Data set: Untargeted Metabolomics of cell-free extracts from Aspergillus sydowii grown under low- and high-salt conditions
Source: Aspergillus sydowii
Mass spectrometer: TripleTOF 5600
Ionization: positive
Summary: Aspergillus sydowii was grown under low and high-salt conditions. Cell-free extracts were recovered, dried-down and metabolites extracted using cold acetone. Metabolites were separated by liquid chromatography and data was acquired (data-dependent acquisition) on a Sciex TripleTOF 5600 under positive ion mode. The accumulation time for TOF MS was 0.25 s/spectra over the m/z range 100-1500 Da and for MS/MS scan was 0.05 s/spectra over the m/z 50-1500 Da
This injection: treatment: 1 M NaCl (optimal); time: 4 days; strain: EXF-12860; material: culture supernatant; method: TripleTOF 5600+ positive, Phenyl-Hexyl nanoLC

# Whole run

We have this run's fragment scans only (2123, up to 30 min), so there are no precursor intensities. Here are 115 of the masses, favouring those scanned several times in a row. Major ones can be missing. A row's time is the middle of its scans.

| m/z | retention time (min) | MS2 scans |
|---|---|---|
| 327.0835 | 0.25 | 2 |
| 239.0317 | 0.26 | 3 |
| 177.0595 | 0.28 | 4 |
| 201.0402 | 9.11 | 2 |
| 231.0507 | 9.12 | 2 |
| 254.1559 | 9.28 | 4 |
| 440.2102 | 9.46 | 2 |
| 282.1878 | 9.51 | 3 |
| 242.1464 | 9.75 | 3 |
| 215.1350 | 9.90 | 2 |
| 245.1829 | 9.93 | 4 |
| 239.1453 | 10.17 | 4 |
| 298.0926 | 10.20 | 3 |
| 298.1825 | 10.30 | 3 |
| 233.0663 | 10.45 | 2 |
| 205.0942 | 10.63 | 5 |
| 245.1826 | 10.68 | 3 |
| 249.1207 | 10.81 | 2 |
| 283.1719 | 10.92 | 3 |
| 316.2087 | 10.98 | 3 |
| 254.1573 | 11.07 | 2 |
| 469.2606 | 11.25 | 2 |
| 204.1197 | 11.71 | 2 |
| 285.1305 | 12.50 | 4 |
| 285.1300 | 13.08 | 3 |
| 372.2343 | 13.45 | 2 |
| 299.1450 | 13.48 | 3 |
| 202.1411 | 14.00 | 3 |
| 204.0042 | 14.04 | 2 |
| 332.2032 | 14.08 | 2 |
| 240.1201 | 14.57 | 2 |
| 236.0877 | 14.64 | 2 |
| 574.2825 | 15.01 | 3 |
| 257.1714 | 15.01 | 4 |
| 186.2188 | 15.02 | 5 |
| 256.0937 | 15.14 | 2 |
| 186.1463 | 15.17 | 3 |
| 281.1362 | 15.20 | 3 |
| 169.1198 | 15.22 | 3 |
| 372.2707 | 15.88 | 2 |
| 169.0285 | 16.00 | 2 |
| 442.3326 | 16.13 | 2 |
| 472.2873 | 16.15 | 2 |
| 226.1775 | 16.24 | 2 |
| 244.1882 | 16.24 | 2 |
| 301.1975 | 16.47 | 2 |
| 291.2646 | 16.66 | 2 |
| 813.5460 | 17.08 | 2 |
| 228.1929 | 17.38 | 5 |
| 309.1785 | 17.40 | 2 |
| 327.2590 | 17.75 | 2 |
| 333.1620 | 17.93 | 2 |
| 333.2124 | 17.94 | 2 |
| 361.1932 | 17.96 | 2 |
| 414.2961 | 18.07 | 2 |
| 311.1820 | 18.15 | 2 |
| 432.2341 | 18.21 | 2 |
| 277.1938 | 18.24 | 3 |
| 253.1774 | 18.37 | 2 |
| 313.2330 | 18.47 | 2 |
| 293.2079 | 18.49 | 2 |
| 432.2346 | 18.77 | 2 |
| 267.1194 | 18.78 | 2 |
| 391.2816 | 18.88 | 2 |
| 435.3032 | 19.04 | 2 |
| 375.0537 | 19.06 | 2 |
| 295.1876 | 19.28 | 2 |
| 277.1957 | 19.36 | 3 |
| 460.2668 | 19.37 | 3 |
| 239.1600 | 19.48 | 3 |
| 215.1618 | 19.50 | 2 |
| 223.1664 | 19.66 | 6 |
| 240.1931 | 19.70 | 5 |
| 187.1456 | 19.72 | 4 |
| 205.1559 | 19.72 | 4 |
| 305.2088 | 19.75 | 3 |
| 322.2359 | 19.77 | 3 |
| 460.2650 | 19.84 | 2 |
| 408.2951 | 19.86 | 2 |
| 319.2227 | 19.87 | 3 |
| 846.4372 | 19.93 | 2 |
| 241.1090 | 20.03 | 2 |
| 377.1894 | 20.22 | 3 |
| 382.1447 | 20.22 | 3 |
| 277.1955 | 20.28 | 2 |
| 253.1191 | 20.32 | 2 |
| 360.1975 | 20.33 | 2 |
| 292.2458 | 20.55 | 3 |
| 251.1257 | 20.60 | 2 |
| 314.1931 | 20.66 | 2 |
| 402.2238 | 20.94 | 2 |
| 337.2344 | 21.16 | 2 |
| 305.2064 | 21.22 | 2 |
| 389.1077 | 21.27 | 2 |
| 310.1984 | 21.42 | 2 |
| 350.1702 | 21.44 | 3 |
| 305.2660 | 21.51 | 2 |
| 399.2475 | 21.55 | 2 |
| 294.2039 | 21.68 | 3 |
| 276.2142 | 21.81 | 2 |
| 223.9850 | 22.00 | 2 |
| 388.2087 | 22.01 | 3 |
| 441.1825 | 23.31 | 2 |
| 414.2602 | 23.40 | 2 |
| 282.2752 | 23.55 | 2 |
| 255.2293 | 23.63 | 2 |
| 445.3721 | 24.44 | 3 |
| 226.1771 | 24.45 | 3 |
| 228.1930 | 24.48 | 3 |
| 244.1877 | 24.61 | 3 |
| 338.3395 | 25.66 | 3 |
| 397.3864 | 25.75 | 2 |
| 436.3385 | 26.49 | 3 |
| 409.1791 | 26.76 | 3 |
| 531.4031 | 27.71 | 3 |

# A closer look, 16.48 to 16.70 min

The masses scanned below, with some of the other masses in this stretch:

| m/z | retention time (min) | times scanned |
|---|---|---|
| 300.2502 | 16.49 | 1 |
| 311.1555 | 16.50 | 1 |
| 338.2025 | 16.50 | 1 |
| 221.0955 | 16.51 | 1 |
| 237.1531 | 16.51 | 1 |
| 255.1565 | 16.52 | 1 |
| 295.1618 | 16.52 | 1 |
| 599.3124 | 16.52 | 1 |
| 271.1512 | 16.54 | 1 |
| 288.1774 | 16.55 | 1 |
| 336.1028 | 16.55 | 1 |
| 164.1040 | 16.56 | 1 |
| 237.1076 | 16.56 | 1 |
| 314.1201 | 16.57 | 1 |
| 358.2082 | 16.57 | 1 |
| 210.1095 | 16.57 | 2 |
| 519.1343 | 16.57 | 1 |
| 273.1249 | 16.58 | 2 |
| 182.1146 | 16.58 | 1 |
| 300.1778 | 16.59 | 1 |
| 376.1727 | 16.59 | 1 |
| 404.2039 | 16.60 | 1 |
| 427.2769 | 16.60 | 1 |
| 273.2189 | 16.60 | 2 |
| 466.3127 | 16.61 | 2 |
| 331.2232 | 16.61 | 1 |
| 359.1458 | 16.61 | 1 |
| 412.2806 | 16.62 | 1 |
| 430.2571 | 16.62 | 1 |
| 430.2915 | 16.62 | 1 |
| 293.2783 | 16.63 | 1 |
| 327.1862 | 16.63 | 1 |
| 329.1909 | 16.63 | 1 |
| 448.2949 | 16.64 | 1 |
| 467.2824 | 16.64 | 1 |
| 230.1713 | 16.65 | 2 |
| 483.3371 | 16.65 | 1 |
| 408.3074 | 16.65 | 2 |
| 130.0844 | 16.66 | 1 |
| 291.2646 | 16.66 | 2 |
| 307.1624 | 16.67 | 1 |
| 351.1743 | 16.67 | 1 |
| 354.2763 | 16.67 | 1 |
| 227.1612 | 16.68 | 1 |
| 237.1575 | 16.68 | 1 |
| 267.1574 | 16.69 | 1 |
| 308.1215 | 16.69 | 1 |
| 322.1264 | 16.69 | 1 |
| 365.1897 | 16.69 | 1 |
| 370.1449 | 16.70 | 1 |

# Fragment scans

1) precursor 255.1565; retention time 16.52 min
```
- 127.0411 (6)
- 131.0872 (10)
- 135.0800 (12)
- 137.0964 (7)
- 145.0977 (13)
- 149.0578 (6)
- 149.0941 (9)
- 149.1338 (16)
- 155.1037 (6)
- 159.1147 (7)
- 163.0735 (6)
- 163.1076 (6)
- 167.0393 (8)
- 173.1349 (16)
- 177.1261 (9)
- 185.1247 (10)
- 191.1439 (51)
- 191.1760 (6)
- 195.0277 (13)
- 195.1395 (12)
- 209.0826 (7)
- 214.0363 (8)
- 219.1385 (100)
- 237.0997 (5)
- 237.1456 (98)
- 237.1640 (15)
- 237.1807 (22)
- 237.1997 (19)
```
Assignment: Tentative composition C14H23O4+.
Peak assignments: m/z 131.0872 C10H11+ | m/z 135.0800 C9H11O+ (C5H12O3 lost) | m/z 137.0964 C9H13O+ (C5H10O3 lost) | m/z 149.1338 C11H17+ (C3H6O4 lost) | m/z 177.1261 C12H17O+ (C2H6O3 lost) | m/z 191.1439 C13H19O+ (CH2O2 + H2O lost) | m/z 195.1395 C12H19O2+ (C2H4O2 lost) | m/z 219.1385 C14H19O2+ (2 H2O lost)

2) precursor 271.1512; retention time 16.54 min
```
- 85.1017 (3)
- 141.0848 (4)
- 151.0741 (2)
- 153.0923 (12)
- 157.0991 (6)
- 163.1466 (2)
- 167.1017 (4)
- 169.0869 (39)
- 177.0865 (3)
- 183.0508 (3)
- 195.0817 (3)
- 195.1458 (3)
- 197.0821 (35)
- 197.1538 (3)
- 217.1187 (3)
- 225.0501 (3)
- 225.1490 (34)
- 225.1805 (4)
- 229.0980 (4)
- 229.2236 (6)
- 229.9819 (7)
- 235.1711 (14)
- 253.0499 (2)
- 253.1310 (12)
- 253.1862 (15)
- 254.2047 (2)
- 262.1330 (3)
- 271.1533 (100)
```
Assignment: C14H23O5+; most likely C14H22O5 as [M+H]+. No structure assigned. A better scan would help confirm this.
Peak assignments: m/z 85.1017 C6H13+ (C8H10O5 lost) | m/z 151.0741 C9H11O2+ (C5H12O3 lost) | m/z 153.0923 C9H13O2+ (C5H10O3 lost) | m/z 163.1466 C12H19+ (C2H4O5 lost) | m/z 169.0869 C9H13O3+ (C5H10O2 lost) | m/z 197.0821 C10H13O4+ (C4H10O lost) | m/z 197.1538 C12H21O2+ (C2H2O3 lost) | m/z 225.1490 C13H21O3+ (CH2O2 lost) | m/z 271.1533 precursor

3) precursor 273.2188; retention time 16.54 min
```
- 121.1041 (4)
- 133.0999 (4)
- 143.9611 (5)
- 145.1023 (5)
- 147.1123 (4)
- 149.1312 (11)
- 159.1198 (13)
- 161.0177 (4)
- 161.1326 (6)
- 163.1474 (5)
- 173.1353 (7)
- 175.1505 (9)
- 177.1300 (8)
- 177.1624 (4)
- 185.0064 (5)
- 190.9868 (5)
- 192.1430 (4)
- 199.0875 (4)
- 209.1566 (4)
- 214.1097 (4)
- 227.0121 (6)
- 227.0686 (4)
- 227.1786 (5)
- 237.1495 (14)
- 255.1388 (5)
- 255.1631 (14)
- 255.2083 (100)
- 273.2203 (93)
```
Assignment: C19H29O+; most likely C19H28O as [M+H]+. No structure assigned. Likely class: Steroids and steroid derivatives.
Peak assignments: m/z 133.0999 C10H13+ (C9H16O lost) | m/z 145.1023 C11H13+ (C8H16O lost) | m/z 149.1312 C11H17+ (C8H12O lost) | m/z 161.1326 C12H17+ (C7H12O lost) | m/z 163.1474 C12H19+ (C7H10O lost) | m/z 177.1624 C13H21+ (C6H8O lost) | m/z 227.1786 C17H23+ (C2H6O lost) | m/z 255.2083 C19H27+ (H2O lost) | m/z 273.2203 precursor

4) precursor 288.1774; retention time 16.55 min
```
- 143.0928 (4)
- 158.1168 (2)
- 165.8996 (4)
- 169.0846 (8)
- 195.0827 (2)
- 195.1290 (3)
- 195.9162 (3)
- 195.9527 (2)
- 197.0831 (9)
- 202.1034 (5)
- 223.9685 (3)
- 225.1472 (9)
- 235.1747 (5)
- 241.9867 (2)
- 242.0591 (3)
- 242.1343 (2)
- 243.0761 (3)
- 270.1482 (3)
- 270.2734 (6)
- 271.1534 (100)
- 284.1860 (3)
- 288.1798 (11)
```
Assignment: Comes out with scan 2, and the two masses fit one molecule, C14H22O5, as [M+H]+ there and [M+NH4]+ here. So this ion is probably C14H26NO5+.
Peak assignments: m/z 169.0846 C9H13O3+ (C5H13NO2 lost) | m/z 225.1472 C13H21O3+ (CH5NO2 lost) | m/z 271.1534 C14H23O5+ (NH3 lost) | m/z 288.1798 precursor

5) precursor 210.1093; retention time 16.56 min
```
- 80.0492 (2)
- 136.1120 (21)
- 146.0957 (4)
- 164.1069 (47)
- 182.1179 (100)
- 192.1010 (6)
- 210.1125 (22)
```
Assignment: C11H16NO3+; most likely C11H15NO3 as [M+H]+. No structure assigned.
Peak assignments: m/z 136.1120 C9H14N+ (C2H2O3 lost) | m/z 164.1069 C10H14NO+ (CH2O2 lost) | m/z 182.1179 C10H16NO2+ (CO lost) | m/z 192.1010 C11H14NO2+ (H2O lost) | m/z 210.1125 precursor

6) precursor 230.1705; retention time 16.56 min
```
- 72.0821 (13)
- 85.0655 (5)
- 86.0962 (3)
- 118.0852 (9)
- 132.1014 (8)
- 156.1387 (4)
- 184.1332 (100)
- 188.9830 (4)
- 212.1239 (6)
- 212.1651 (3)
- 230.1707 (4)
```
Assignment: Fragments with one fitting formula: 72.0821 C4H10N+.

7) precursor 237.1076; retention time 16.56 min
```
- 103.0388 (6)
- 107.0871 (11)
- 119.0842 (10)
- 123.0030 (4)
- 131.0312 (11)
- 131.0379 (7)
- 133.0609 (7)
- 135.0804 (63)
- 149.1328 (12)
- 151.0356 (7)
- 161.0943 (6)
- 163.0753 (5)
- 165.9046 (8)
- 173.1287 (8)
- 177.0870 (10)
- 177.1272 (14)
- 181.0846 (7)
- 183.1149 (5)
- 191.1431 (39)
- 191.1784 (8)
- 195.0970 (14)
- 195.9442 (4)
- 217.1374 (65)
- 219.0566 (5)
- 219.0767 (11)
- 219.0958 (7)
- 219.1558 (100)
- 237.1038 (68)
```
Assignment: Precursor loses C2H2O to 195.0970, C2H4O2 to 177.0870. Fragments with one fitting formula: 107.0871 C8H11+, 103.0388 C4H7O3+.

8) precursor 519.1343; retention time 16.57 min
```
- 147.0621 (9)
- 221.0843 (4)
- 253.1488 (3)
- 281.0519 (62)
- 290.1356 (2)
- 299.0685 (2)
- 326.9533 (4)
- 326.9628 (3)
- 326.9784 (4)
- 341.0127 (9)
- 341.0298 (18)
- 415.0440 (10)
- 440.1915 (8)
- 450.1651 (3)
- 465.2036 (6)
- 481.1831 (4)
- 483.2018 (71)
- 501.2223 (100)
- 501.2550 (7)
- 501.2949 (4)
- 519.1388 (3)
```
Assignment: Reads as siloxane background ion. A better scan would help confirm this.

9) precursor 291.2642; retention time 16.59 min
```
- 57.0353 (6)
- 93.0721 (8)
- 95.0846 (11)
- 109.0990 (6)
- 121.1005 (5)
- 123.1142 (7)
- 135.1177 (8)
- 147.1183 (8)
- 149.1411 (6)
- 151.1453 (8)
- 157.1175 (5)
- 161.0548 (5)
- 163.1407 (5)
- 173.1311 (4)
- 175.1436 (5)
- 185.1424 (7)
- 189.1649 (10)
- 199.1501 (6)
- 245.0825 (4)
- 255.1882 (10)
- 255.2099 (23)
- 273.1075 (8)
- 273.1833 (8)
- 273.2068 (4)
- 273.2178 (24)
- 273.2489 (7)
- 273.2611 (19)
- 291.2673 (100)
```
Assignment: Tentative composition C20H35O+. A better scan would help confirm this.

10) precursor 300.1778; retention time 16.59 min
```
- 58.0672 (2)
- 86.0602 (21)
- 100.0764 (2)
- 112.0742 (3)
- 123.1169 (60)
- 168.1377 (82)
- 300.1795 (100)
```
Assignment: Precursor loses C5H8O4 to 168.1377. Fragments with one fitting formula: 86.0602 C4H8NO+. Formula candidates: C15H26NO5+ 0.32.

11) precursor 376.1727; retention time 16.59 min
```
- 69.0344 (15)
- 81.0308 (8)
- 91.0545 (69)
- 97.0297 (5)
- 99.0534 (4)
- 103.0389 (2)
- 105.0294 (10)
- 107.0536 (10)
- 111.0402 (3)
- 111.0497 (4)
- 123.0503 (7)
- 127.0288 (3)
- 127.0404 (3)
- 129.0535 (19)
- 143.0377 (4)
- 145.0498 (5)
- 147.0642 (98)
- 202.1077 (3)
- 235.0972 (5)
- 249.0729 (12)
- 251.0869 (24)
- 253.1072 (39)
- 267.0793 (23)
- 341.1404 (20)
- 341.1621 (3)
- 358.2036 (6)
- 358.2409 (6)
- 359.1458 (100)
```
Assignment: C20H26NO6+; most likely C20H22O6 as [M+NH4]+. No structure assigned.
Possible structures for C20H22O6 [M+NH4]+ (probability): OCC(O)C1OC(c2ccccc2)OC2COC(c3ccccc3)OC21 (16%) | OCC1OC(c2ccccc2)OC2COC(c3ccccc3)OC2C1O (6%) | OCC1OC(c2ccccc2)OCC2OC(c3ccccc3)OC2C1O (5%) | OC1COC(c2ccccc2)OCC2OC(c3ccccc3)OC2C1O (5%) | OCC1OC(c2ccccc2)OC2C(CO)OC(c3ccccc3)OC12 (4%) | other (64%)
Peak assignments: m/z 69.0344 C4H5O+ | m/z 91.0545 C7H7+ | m/z 97.0297 C5H5O2+ | m/z 129.0535 C6H9O3+ | m/z 145.0498 C6H9O4+ | m/z 147.0642 C6H11O4+ | m/z 235.0972 C13H15O4+ (C7H11NO2 lost) | m/z 253.1072 C13H17O5+ (C7H9NO lost) | m/z 341.1404 C20H21O5+ (H2O + NH3 lost) | m/z 359.1458 C20H23O6+ (NH3 lost)

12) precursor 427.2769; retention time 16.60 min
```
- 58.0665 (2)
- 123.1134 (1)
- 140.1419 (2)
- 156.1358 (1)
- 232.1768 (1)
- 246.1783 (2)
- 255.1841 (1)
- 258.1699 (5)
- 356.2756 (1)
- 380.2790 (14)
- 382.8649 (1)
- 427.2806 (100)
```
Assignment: Fragments with one fitting formula: 140.1419 C9H18N+, 58.0665 C3H8N+.

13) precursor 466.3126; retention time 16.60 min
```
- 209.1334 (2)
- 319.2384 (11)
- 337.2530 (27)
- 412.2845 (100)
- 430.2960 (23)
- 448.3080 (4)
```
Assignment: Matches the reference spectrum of glycocholic acid. Formula C26H43NO6, ion [M+H]+, structure CC(CCC(=O)NCC(=O)O)C1CCC2C3C(O)CC4CC(O)CCC4(C)C3CC(O)C12C. Belongs to Lipids and lipid-like molecules / Steroids and steroid derivatives.
Peak assignments: m/z 209.1334 C16H17+ | m/z 337.2530 C24H33O+ | m/z 412.2845 C26H38NO3+ (3 H2O lost) | m/z 430.2960 C26H40NO4+ (2 H2O lost)

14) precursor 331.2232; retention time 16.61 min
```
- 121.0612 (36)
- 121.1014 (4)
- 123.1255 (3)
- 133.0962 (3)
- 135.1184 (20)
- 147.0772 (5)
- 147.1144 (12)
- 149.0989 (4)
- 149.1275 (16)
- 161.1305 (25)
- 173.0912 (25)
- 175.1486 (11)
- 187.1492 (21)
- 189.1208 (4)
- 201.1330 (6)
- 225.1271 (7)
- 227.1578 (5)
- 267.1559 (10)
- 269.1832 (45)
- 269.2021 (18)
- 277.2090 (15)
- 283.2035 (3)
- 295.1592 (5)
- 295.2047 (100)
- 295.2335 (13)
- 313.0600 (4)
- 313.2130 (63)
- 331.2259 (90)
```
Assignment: Tentative composition C21H31O3+. A better scan would help confirm this.
Possible structures for C21H30O3 [M+H]+ (probability): Bezisterim, C#CC1(O)CCC2C3C(O)C=C4CC(O)CCC4(C)C3CCC21C (20%) | COc1ccc2c(c1)CC(C)C1C2CCC2(C)C1CCC2(O)CO (7%) | 3-Methoxy-16-ethylestra-1,3,5(10)-triene-16beta,17beta-diol, CCC1(O)CC2C3CCc4cc(OC)ccc4C3CCC2(C)C1O (5%) | COc1ccc2c(c1)CCC1C2C(O)CC2(C)C(C(C)O)CCC12 (4%) | other (64%)
Peak assignments: m/z 135.1184 C10H15+ (C11H16O3 lost) | m/z 175.1486 C13H19+ (C8H12O3 lost) | m/z 187.1492 C14H19+ (C7H12O3 lost) | m/z 295.2047 C21H27O+ (2 H2O lost) | m/z 313.2130 C21H29O2+ (H2O lost) | m/z 331.2259 precursor

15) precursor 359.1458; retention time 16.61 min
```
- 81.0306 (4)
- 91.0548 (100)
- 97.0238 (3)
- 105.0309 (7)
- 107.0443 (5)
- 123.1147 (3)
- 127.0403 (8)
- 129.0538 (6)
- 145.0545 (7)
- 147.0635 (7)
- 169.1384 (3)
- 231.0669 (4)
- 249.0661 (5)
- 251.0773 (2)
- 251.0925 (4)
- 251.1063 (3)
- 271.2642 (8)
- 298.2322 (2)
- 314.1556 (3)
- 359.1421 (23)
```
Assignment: Elutes with scan 11, and together they fit one molecule, C20H22O6, as [M+NH4]+ there and [M+H]+ here. That would make the ion C20H23O6+.
Possible structures for C20H22O6 [M+H]+ (probability): OCC(O)C1OC(c2ccccc2)OC2COC(c3ccccc3)OC21 (24%) | OCC1OC(c2ccccc2)OC2C(CO)OC(c3ccccc3)OC12 (9%) | OC1C(OCc2ccccc2)OC2COC(c3ccccc3)OC2C1O (8%) | OC1OC2COC(c3ccccc3)OC2C(OCc2ccccc2)C1O (4%) | OCC1OC(c2ccccc2)OC2C(O)COC(c3ccccc3)OC12 (4%) | other (51%)
Peak assignments: m/z 91.0548 C7H7+ | m/z 127.0403 C6H7O3+ | m/z 129.0538 C6H9O3+ | m/z 147.0635 C6H11O4+ | m/z 231.0669 C13H11O4+ (C7H12O2 lost) | m/z 251.0925 C13H15O5+ (C7H8O lost)

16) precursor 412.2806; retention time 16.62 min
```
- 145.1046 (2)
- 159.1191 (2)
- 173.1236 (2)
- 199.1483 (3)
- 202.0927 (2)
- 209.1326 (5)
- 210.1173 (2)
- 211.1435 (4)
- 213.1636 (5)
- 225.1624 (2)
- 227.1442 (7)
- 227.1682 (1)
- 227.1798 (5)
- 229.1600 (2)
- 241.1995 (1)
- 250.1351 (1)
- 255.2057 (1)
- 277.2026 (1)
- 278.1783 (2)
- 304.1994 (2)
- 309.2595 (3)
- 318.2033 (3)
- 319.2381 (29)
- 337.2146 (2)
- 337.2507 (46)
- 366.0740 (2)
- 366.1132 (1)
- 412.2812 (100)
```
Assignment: Ion formula C26H38NO3+; adduct and structure open. Possibly formed in the source.
Peak assignments: m/z 199.1483 C15H19+ | m/z 209.1326 C16H17+ | m/z 213.1636 C16H21+ (C10H17NO3 lost) | m/z 225.1624 C17H21+ (C9H17NO3 lost) | m/z 227.1442 C16H19O+ (C10H19NO2 lost) | m/z 227.1798 C17H23+ (C9H15NO3 lost) | m/z 309.2595 C23H33+ (C3H5NO3 lost) | m/z 318.2033 C19H28NO3+ (C7H10 lost) | m/z 337.2146 C23H29O2+ (C3H9NO lost) | m/z 337.2507 C24H33O+ (C2H5NO2 lost) | m/z 412.2812 precursor

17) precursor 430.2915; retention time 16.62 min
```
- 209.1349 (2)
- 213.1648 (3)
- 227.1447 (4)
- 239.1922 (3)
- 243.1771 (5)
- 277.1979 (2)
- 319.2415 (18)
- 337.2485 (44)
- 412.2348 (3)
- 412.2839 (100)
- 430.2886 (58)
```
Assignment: Comes out with scan 13, and the two masses fit one molecule, C26H43NO6, as [M+H]+ there and [M+H-2H2O]+ here. Without that clue: Precursor loses H2O to 412.2839. Formula candidates: C24H41NNaO4+ 0.22.

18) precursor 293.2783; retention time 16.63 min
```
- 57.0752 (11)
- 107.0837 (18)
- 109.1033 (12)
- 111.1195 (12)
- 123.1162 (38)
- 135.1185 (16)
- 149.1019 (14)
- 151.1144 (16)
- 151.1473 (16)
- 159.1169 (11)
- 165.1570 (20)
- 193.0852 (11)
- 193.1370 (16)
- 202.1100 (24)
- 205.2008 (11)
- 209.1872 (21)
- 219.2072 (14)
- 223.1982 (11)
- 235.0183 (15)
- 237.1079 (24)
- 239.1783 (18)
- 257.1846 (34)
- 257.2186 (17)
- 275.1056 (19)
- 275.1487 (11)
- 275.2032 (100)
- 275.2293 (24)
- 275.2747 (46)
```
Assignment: No confident match or formula.

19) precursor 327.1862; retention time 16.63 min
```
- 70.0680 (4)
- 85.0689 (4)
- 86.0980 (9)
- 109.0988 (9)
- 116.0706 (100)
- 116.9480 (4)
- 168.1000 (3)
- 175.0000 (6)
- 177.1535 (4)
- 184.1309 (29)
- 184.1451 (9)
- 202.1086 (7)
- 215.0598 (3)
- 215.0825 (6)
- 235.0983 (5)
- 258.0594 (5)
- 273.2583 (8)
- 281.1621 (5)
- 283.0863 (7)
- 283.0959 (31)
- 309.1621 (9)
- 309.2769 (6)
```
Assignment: Fragments with one fitting formula: 116.0706 C5H10NO2+, 86.0980 C5H12N+.

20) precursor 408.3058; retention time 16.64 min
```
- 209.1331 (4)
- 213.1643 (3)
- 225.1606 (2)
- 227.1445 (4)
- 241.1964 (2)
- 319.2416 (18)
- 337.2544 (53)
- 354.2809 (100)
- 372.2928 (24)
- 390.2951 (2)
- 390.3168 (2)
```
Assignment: Tentatively CC(CCC(N)=O)C1CCC2C3C(O)CC4CC(O)CCC4(C)C3CC(O)C12C (C24H41NO4, [M+H]+). Likely class: Steroids and steroid derivatives.
Possible structures for C24H41NO4 [M+H]+ (probability): CC(CCC(N)=O)C1CCC2C3C(O)CC4CC(O)CCC4(C)C3CC(O)C12C (56%) | CC(CCC(=O)O)C1CCC2C3C(O)CC4CC(N)CCC4(C)C3CC(O)C12C (6%) | other (38%)
Peak assignments: m/z 319.2416 C24H31+ | m/z 337.2544 C24H33O+ | m/z 354.2809 C24H36NO+ (3 H2O lost) | m/z 372.2928 C24H38NO2+ (2 H2O lost)

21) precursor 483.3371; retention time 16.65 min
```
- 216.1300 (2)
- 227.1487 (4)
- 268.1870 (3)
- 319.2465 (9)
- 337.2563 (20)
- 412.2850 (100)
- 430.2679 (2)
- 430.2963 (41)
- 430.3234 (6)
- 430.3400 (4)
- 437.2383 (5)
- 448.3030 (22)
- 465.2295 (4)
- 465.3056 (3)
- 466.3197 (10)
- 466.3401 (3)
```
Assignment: Appears at about the same time as scan 13, and the two masses fit one molecule, C26H43NO6, as [M+H]+ there and [M+NH4]+ here. Tentatively glycocholic acid, CC(CCC(=O)NCC(=O)O)C1CCC2C3C(O)CC4CC(O)CCC4(C)C3CC(O)C12C (C26H43NO6, [M+NH4]+). Likely class: Steroids and steroid derivatives.
Possible structures for C26H43NO6 [M+NH4]+ (probability): glycocholic acid, CC(CCC(=O)NCC(=O)O)C1CCC2C3C(O)CC4CC(O)CCC4(C)C3CC(O)C12C (68%) | glycohyocholic acid, CC(CCC(=O)NCC(=O)O)C1CCC2C3C(O)C(O)C4CC(O)CCC4(C)C3CCC12C (5%) | other (27%)
Peak assignments: m/z 319.2465 C17H35O5+ (C9H12N2O lost) | m/z 412.2850 C26H38NO3+ | m/z 430.2963 C26H40NO4+ (2 H2O + NH3 lost) | m/z 448.3030 C26H42NO5+ (H2O + NH3 lost) | m/z 466.3197 C26H44NO6+ (NH3 lost)

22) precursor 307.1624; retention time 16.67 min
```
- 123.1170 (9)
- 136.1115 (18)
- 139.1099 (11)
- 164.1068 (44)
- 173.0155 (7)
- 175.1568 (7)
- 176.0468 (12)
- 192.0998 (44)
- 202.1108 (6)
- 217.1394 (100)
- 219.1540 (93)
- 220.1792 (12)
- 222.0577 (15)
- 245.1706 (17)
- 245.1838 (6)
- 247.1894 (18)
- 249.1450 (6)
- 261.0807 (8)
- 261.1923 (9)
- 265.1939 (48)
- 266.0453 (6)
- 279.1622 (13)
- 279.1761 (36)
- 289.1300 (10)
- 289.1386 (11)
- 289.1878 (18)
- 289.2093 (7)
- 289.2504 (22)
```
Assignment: Tentative composition C16H23N2O4+. The call may need more than this one scan. Some main peaks are unassigned, so the spectrum may be mixed.

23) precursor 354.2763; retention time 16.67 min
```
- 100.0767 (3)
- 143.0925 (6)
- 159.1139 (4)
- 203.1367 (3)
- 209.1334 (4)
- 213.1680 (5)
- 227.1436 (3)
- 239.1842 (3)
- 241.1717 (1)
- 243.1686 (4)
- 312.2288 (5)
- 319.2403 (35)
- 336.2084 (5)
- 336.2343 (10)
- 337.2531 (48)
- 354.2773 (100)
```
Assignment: Ion formula C24H36NO+; adduct and structure open. Likely class: Steroids and steroid derivatives. A better scan would help confirm this.
Possible structures for C24H39NO3 [M+H-2H2O]+ (probability): CC(CCC(N)=O)C1CCC2=C3CCC4CC(O)CCC4(C)C3CC(O)C21C (17%) | CC(CCC(N)=O)C1CCC2C3C(=O)CC4CC(O)CCC4(C)C3CCC12C (7%) | other (76%)
Peak assignments: m/z 100.0767 C5H10NO+ | m/z 209.1334 C16H17+ (C8H19NO lost) | m/z 227.1436 C16H19O+ (C8H17N lost) | m/z 312.2288 C21H30NO+ (C3H6 lost) | m/z 319.2403 C24H31+ (H2O + NH3 lost) | m/z 337.2531 C24H33O+ (NH3 lost) | m/z 354.2773 precursor

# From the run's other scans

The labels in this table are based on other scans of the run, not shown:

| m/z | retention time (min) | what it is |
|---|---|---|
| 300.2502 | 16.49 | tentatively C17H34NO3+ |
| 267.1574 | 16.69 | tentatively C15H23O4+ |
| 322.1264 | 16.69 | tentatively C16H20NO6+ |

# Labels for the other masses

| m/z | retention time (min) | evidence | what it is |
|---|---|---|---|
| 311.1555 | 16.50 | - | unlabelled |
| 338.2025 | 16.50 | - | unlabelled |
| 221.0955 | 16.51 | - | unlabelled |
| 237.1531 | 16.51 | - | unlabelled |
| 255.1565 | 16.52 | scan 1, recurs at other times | tentatively C14H23O4+ (perhaps background, or a peak's tail) |
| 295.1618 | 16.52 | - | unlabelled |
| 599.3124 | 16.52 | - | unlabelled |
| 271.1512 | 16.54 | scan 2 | probably C14H22O5 [M+H]+ |
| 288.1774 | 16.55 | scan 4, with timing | probably [M+NH4]+ of the molecule that gives 271.1512 (C14H22O5) |
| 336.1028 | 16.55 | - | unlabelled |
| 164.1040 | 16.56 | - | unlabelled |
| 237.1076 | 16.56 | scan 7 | unlabelled |
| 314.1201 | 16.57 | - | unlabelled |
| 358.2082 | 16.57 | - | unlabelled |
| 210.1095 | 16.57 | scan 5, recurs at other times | probably C11H15NO3 [M+H]+ (perhaps background, or a peak's tail) |
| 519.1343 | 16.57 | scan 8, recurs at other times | probably a siloxane background ion (perhaps background, or a peak's tail) |
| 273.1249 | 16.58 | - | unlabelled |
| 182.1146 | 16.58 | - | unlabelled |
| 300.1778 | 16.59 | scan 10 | unlabelled |
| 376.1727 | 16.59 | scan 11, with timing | probably [M+NH4]+ of the molecule that gives 359.1458 (C20H22O6) |
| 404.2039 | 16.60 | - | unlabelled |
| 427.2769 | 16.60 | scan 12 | unlabelled |
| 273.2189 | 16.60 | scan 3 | probably C19H28O [M+H]+ |
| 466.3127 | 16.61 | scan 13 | putatively glycocholic acid, C26H43NO6 [M+H]+ |
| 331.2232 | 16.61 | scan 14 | tentatively C21H31O3+ |
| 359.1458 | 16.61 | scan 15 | probably C20H22O6 [M+H]+ |
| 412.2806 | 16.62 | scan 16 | C26H38NO3+ |
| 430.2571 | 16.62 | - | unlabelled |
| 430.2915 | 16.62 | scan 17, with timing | probably [M+H-2H2O]+ of the molecule that gives 466.3127 (putatively glycocholic acid) |
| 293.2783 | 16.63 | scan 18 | unlabelled |
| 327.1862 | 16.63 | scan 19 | unlabelled |
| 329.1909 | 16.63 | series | likely an ethoxylated polymer, in a series 44.026 Da apart in neutral mass |
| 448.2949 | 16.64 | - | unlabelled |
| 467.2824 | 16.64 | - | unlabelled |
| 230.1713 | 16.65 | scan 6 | unlabelled |
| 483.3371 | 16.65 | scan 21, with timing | probably [M+NH4]+ of the molecule that gives 466.3127 (putatively glycocholic acid) |
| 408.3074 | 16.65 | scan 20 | tentatively CC(CCC(N)=O)C1CCC2C3C(O)CC4CC(O)CCC4(C)C3CC(O)C12C, C24H41NO4 [M+H]+ |
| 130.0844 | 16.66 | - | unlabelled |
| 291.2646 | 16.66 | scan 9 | tentatively C20H35O+ |
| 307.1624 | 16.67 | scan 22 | tentatively C16H23N2O4+ (the spectrum may be mixed) |
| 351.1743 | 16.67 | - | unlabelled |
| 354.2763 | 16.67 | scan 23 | probably C24H36NO+ |
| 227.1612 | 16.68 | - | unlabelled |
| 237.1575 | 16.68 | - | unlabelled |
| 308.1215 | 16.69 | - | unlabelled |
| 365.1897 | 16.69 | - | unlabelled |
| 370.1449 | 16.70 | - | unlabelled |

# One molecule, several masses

- At 16.54 min, 2 masses probably come from one molecule, C14H22O5: 271.1512 [M+H]+ and 288.1774 [M+NH4]+.
- At 16.61 min, 3 masses probably come from one molecule, putatively glycocholic acid (C26H43NO6): 466.3127 [M+H]+, 483.3371 [M+NH4]+ and 430.2915 [M+H-2H2O]+.
- At 16.61 min, 2 masses probably come from one molecule, C20H22O6: 359.1458 [M+H]+ and 376.1727 [M+NH4]+.